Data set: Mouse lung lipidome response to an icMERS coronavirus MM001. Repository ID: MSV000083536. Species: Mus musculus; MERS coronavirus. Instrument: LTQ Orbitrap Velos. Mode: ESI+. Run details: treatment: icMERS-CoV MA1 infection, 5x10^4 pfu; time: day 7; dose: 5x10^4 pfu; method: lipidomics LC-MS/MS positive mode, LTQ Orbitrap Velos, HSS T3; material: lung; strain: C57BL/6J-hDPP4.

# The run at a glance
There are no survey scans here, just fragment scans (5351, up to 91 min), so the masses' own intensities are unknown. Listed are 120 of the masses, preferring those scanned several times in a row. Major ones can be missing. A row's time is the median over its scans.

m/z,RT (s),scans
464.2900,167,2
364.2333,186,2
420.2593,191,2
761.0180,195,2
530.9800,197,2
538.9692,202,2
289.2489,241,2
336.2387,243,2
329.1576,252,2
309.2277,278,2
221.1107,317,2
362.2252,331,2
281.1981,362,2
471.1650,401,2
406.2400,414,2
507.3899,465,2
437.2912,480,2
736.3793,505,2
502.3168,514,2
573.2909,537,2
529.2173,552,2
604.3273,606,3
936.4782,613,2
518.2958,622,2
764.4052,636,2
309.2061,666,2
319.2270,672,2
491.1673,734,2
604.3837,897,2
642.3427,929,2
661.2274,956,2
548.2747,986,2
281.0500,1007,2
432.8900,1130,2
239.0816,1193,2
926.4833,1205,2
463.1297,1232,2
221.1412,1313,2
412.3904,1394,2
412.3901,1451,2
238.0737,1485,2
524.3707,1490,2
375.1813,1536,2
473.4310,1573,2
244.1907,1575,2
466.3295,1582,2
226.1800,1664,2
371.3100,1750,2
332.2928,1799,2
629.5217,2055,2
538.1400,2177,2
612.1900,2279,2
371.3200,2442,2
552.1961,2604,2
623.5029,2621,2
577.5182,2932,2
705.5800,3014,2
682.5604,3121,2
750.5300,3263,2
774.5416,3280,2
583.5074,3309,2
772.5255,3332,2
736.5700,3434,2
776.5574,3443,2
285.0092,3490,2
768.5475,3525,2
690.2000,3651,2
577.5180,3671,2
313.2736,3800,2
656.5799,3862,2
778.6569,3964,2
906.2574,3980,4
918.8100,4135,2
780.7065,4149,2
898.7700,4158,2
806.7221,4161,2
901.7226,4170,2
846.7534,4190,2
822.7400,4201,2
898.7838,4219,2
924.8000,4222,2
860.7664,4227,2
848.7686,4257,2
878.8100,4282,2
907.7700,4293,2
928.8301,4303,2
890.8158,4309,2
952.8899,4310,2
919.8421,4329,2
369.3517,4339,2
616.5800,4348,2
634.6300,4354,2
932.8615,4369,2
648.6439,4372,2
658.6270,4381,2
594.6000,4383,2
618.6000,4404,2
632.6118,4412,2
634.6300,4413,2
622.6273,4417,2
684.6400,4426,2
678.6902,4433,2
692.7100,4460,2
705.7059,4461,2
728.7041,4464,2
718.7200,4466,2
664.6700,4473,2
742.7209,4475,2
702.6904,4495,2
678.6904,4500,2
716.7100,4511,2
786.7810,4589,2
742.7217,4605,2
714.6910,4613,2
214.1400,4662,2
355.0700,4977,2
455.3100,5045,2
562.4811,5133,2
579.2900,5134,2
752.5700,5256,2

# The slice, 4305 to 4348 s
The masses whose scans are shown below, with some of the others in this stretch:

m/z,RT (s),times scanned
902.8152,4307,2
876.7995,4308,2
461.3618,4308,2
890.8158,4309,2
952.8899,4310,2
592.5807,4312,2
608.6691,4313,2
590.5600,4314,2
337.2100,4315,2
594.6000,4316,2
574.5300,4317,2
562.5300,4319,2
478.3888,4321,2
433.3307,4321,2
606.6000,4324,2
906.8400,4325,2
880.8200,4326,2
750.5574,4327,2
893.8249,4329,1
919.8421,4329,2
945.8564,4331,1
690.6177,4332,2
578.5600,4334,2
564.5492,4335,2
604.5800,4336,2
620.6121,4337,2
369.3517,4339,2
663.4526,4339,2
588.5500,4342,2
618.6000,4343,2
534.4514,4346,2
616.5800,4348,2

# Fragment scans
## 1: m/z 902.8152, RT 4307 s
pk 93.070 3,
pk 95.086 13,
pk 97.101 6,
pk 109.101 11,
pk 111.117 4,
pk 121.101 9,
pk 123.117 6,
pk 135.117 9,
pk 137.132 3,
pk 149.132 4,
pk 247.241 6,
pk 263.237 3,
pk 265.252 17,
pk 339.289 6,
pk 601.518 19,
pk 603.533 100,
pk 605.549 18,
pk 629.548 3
Lipid: TG 54:3 (C57H104O6, [M+NH4]+).
Peak formulas, by exact mass: 605.549 = C39H73O4+ | 603.533 = C39H71O4+ | 601.518 = C39H69O4+ | 339.289 = C21H39O3+ | 265.252 = C18H33O+ | 247.241 = C18H31+ | 149.132 = C11H17+ | 135.117 = C10H15+ | 123.117 = C9H15+ | 121.101 = C9H13+ | 111.117 = C8H15+ | 109.101 = C8H13+ | 97.101 = C7H13+ | 95.086 = C7H11+

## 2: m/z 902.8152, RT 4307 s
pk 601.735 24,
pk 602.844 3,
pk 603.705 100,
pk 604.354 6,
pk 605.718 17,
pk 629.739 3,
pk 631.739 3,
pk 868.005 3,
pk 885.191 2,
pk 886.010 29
The ion is C57H108NO6+.

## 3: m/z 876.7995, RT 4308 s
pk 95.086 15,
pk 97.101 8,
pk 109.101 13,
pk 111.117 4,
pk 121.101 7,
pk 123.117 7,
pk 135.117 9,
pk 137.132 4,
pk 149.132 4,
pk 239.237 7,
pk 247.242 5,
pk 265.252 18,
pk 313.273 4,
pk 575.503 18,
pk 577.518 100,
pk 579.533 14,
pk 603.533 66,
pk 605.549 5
[M+NH4]+ of TG 52:2, C55H102O6 (rule-based lipid annotation). Only the total of carbons and double bonds is known.
Peak formulas, by exact mass: 605.549 = C39H73O4+ | 603.533 = C39H71O4+ | 579.533 = C37H71O4+ | 577.518 = C37H69O4+ | 575.503 = C37H67O4+ | 265.252 = C18H33O+ | 247.242 = C18H31+ | 239.237 = C16H31O+ | 149.132 = C11H17+ | 137.132 = C10H17+ | 135.117 = C10H15+ | 123.117 = C9H15+ | 121.101 = C9H13+ | 111.117 = C8H15+ | 109.101 = C8H13+ | 97.101 = C7H13+ | 95.086 = C7H11+

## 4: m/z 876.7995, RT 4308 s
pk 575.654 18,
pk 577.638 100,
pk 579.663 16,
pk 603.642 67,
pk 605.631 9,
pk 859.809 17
The ion is C55H106NO6+. This scan alone may not settle the call.

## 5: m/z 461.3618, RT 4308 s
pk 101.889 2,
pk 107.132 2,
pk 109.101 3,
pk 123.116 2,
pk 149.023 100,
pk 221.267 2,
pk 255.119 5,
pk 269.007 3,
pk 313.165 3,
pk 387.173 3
Likely formula C29H48O4 ([M+H]+, ion C29H49O4+). Estimated probability 0.88. Likely class: Benzene and substituted derivatives.
Peak formulas, by exact mass: 149.023 = C8H5O3+
Chance of each structure for C29H48O4 [M+H]+: 1-O-decyl 2-O-undecyl benzene-1,2-dicarboxylate, CCCCCCCCCCCOC(=O)c1ccccc1C(=O)OCCCCCCCCCC (19%) | 2-henicosoxycarbonylbenzoic acid, CCCCCCCCCCCCCCCCCCCCCOC(=O)c1ccccc1C(=O)O (7%) | 1-O-decyl 2-O-(9-methyldecyl) benzene-1,2-dicarboxylate, CCCCCCCCCCOC(=O)c1ccccc1C(=O)OCCCCCCCCC(C)C (3%) | none of these (71%)

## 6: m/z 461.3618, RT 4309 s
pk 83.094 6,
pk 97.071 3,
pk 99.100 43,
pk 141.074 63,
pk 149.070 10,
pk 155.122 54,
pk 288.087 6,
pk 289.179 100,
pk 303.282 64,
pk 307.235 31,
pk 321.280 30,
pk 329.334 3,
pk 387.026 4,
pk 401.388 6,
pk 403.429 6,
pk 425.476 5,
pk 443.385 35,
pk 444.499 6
Ion formula probably C29H49O4+. Much of the strong signal is not assigned to this ion.

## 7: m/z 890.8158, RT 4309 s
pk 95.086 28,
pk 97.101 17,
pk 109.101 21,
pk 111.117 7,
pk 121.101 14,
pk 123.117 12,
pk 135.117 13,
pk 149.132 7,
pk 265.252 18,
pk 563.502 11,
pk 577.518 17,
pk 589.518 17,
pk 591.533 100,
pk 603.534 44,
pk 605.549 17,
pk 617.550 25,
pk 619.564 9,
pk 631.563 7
Lipid: TG 53:2 (C56H104O6, [M+NH4]+).
Peak formulas, by exact mass: 631.563 = C41H75O4+ | 619.564 = C40H75O4+ | 617.550 = C40H73O4+ | 605.549 = C39H73O4+ | 603.534 = C39H71O4+ | 591.533 = C38H71O4+ | 589.518 = C38H69O4+ | 577.518 = C37H69O4+ | 563.502 = C36H67O4+ | 265.252 = C18H33O+ | 149.132 = C11H17+ | 135.117 = C10H15+ | 123.117 = C9H15+ | 121.101 = C9H13+ | 111.117 = C8H15+ | 109.101 = C8H13+ | 97.101 = C7H13+ | 95.086 = C7H11+

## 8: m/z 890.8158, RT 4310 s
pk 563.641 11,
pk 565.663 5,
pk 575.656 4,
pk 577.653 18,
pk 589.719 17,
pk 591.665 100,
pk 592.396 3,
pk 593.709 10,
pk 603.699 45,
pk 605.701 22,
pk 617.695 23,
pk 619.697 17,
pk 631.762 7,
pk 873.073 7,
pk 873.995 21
Ion formula probably C56H108NO6+. Estimated probability 0.64.
Peak formulas, by exact mass: 617.695 = C44H89+

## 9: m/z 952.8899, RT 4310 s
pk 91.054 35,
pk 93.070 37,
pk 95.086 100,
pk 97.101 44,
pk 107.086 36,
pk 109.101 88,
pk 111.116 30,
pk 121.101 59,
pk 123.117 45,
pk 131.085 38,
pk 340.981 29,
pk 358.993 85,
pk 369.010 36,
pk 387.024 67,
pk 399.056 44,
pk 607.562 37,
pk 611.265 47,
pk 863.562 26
Low-mass fragments fit 131.085 C10H11+, 123.117 C9H15+, 121.101 C9H13+, 111.116 C8H15+, 109.101 C8H13+, 107.086 C8H11+, 97.101 C7H13+, 95.086 C7H11+, 93.070 C7H9+, 91.054 C7H7+.

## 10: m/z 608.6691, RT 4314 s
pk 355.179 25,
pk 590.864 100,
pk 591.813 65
Ion formula probably C41H86NO+.

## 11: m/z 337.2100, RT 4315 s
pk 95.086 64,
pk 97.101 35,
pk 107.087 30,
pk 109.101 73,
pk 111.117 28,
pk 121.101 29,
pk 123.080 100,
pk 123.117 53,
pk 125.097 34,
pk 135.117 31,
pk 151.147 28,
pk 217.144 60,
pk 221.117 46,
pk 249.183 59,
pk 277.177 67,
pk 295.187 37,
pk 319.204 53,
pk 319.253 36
Low-mass fragments fit 135.117 C10H15+, 125.097 C8H13O+, 123.117 C9H15+, 121.101 C9H13+, 111.117 C8H15+, 109.101 C8H13+, 97.101 C7H13+, 95.086 C7H11+.

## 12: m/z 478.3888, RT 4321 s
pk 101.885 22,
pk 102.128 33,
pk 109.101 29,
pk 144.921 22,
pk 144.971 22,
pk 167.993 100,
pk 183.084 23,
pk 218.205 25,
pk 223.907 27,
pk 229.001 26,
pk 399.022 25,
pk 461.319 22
Ion formula probably C29H52NO4+.

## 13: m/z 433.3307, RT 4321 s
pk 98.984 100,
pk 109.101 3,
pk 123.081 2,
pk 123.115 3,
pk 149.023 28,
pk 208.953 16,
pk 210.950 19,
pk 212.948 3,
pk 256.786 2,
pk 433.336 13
Ion formula probably C27H45O4+. Much of the strong signal is not assigned to this ion.

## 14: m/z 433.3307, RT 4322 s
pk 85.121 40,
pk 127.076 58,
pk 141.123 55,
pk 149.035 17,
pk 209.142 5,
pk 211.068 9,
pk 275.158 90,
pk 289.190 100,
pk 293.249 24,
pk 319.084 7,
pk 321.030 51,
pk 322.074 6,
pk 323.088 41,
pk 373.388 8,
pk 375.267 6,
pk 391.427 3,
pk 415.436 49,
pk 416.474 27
Ion formula probably C27H45O4+. Much of the strong signal is not assigned to this ion.

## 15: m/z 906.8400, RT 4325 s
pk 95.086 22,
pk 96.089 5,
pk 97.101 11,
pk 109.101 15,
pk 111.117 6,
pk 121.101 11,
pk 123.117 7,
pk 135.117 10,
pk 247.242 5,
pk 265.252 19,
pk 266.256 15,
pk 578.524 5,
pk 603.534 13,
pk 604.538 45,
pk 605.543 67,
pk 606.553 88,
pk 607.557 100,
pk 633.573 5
Low-mass fragments fit 135.117 C10H15+, 123.117 C9H15+, 121.101 C9H13+, 111.117 C8H15+, 109.101 C8H13+, 97.101 C7H13+, 95.086 C7H11+.

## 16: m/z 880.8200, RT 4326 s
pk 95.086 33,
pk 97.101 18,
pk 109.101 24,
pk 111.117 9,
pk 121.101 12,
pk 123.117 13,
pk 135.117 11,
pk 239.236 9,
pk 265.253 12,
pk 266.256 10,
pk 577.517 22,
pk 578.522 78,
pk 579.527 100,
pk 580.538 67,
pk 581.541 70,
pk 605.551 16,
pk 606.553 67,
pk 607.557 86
Low-mass fragments fit 135.117 C10H15+, 123.117 C9H15+, 121.101 C9H13+, 111.117 C8H15+, 109.101 C8H13+, 97.101 C7H13+, 95.086 C7H11+.

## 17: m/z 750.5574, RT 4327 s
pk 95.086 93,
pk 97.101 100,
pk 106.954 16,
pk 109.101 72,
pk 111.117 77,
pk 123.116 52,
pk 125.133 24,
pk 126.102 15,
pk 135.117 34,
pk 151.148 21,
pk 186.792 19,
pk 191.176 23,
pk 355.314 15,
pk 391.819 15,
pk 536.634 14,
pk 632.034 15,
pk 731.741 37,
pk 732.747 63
Low-mass fragments fit 151.148 C11H19+, 135.117 C10H15+, 126.102 C6H12N3+, 125.133 C9H17+, 123.116 C9H15+, 111.117 C8H15+, 109.101 C8H13+, 97.101 C7H13+, 95.086 C7H11+.

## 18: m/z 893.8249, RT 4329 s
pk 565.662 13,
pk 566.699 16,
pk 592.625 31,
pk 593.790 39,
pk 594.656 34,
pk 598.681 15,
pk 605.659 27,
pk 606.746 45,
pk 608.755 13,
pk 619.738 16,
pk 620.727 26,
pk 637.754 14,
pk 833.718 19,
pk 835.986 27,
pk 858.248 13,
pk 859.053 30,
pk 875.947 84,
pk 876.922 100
Ion formula probably C55H109N2O6+. This ion alone may not settle the call.

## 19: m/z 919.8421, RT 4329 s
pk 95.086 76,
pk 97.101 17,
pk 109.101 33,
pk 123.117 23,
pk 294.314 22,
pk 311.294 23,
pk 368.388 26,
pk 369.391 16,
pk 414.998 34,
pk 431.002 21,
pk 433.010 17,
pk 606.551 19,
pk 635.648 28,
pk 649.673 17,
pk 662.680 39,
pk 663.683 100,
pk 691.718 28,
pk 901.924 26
Low-mass fragments fit 123.117 C9H15+, 109.101 C8H13+, 97.101 C7H13+, 95.086 C7H11+.

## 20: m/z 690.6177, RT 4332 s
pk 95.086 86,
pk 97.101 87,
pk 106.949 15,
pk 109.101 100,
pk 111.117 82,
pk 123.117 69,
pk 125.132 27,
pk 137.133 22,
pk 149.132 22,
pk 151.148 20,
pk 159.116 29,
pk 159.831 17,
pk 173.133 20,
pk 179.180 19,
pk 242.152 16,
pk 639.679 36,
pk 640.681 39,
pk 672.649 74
Ion formula probably C47H80NO2+. Estimated probability 0.59.
Peak formulas, by exact mass: 242.152 = C16H20NO+ | 179.180 = C13H23+ | 173.133 = C13H17+ | 151.148 = C11H19+ | 149.132 = C11H17+ | 137.133 = C10H17+ | 125.132 = C9H17+ | 123.117 = C9H15+ | 111.117 = C8H15+ | 109.101 = C8H13+ | 97.101 = C7H13+ | 95.086 = C7H11+

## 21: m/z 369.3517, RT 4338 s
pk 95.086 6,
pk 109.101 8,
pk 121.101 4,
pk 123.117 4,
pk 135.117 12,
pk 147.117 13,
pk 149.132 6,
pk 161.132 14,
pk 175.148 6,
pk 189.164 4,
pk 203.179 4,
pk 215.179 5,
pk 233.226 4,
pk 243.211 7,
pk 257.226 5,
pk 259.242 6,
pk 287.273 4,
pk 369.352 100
The ion is C27H45+. Estimated probability 1.00. Likely class: Steroids and steroid derivatives.
Peak formulas, by exact mass: 369.352 = precursor | 287.273 = C21H35+ (C6H10 lost) | 259.242 = C19H31+ (C8H14 lost) | 257.226 = C19H29+ (C8H16 lost) | 243.211 = C18H27+ (C9H18 lost) | 233.226 = C17H29+ (C10H16 lost) | 215.179 = C16H23+ (C11H22 lost) | 203.179 = C15H23+ (C12H22 lost) | 189.164 = C14H21+ (C13H24 lost) | 175.148 = C13H19+ (C14H26 lost) | 161.132 = C12H17+ | 149.132 = C11H17+ | 147.117 = C11H15+ | 135.117 = C10H15+ | 123.117 = C9H15+ | 121.101 = C9H13+ | 109.101 = C8H13+ | 95.086 = C7H11+

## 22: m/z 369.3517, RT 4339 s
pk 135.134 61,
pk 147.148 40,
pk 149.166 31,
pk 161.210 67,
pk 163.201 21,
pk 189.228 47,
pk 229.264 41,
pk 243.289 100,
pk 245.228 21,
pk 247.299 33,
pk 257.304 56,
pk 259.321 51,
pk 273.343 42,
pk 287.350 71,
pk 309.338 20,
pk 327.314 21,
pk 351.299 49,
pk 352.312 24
The ion is C27H45+. This scan alone may not settle the call. Much of the strong signal is not assigned to this ion.

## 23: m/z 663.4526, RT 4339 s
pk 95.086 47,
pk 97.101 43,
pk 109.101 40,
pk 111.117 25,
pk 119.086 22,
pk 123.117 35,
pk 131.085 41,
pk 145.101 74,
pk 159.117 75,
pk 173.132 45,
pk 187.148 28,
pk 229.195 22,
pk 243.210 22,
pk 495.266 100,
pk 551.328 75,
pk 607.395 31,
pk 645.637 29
Ion formula probably C42H64O4P+. This spectrum alone may not be enough to confirm it. Estimated probability 0.69.
Peak formulas, by exact mass: 607.395 = C38H56O4P+ (C4H8 lost) | 551.328 = C34H48O4P+ (C8H16 lost) | 495.266 = C30H40O4P+ (C12H24 lost) | 243.210 = C18H27+ | 229.195 = C17H25+ | 187.148 = C14H19+ | 173.132 = C13H17+ | 159.117 = C12H15+ | 145.101 = C11H13+ | 131.085 = C10H11+ | 123.117 = C9H15+ | 119.086 = C9H11+ | 111.117 = C8H15+ | 109.101 = C8H13+ | 97.101 = C7H13+ | 95.086 = C7H11+
Chance of each structure for C42H63O4P [M+H]+: Tris(2,4-di-tert-butylphenyl)phosphate, CC(C)(C)c1ccc(OP(=O)(Oc2ccc(C(C)(C)C)cc2C(C)(C)C)Oc2ccc(C(C)(C)C)cc2C(C)(C)C)c(C(C)(C)C)c1 (36%) | tris(3,5-ditert-butylphenyl) phosphate, CC(C)(C)c1cc(OP(=O)(Oc2cc(C(C)(C)C)cc(C(C)(C)C)c2)Oc2cc(C(C)(C)C)cc(C(C)(C)C)c2)cc(C(C)(C)C)c1 (8%) | none of these (56%)

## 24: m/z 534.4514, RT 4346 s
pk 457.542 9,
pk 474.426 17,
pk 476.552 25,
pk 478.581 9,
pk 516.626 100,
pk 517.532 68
Ion formula probably C33H60NO4+.

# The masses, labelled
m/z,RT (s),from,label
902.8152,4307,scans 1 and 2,"TG 54:3, C57H104O6 [M+NH4]+"
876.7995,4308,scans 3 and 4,"TG 52:2, C55H102O6 [M+NH4]+"
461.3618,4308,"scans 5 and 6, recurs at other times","probably C29H48O4 [M+H]+ (perhaps background, or a peak's tail)"
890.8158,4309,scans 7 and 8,"TG 53:2, C56H104O6 [M+NH4]+"
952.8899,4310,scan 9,not assigned
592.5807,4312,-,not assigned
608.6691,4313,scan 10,tentatively C41H86NO+
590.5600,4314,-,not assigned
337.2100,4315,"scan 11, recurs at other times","not assigned (perhaps background, or a peak's tail)"
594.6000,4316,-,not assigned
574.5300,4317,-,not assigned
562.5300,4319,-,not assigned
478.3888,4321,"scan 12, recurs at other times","tentatively C29H52NO4+ (perhaps background, or a peak's tail)"
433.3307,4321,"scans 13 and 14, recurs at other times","tentatively C27H45O4+ (the spectrum may be mixed) (perhaps background, or a peak's tail)"
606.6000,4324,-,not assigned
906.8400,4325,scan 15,not assigned
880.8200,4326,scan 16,not assigned
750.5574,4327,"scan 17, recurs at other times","not assigned (perhaps background, or a peak's tail)"
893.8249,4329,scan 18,tentatively C55H109N2O6+
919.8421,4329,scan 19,not assigned
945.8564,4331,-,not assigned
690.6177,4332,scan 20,tentatively C47H80NO2+
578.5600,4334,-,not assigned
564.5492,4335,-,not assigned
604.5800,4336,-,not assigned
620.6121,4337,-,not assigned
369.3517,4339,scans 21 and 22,C27H45+
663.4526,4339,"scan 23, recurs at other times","tentatively C42H64O4P+ (perhaps background, or a peak's tail)"
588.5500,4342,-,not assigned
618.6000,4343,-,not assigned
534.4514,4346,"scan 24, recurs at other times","tentatively C33H60NO4+ (perhaps background, or a peak's tail)"
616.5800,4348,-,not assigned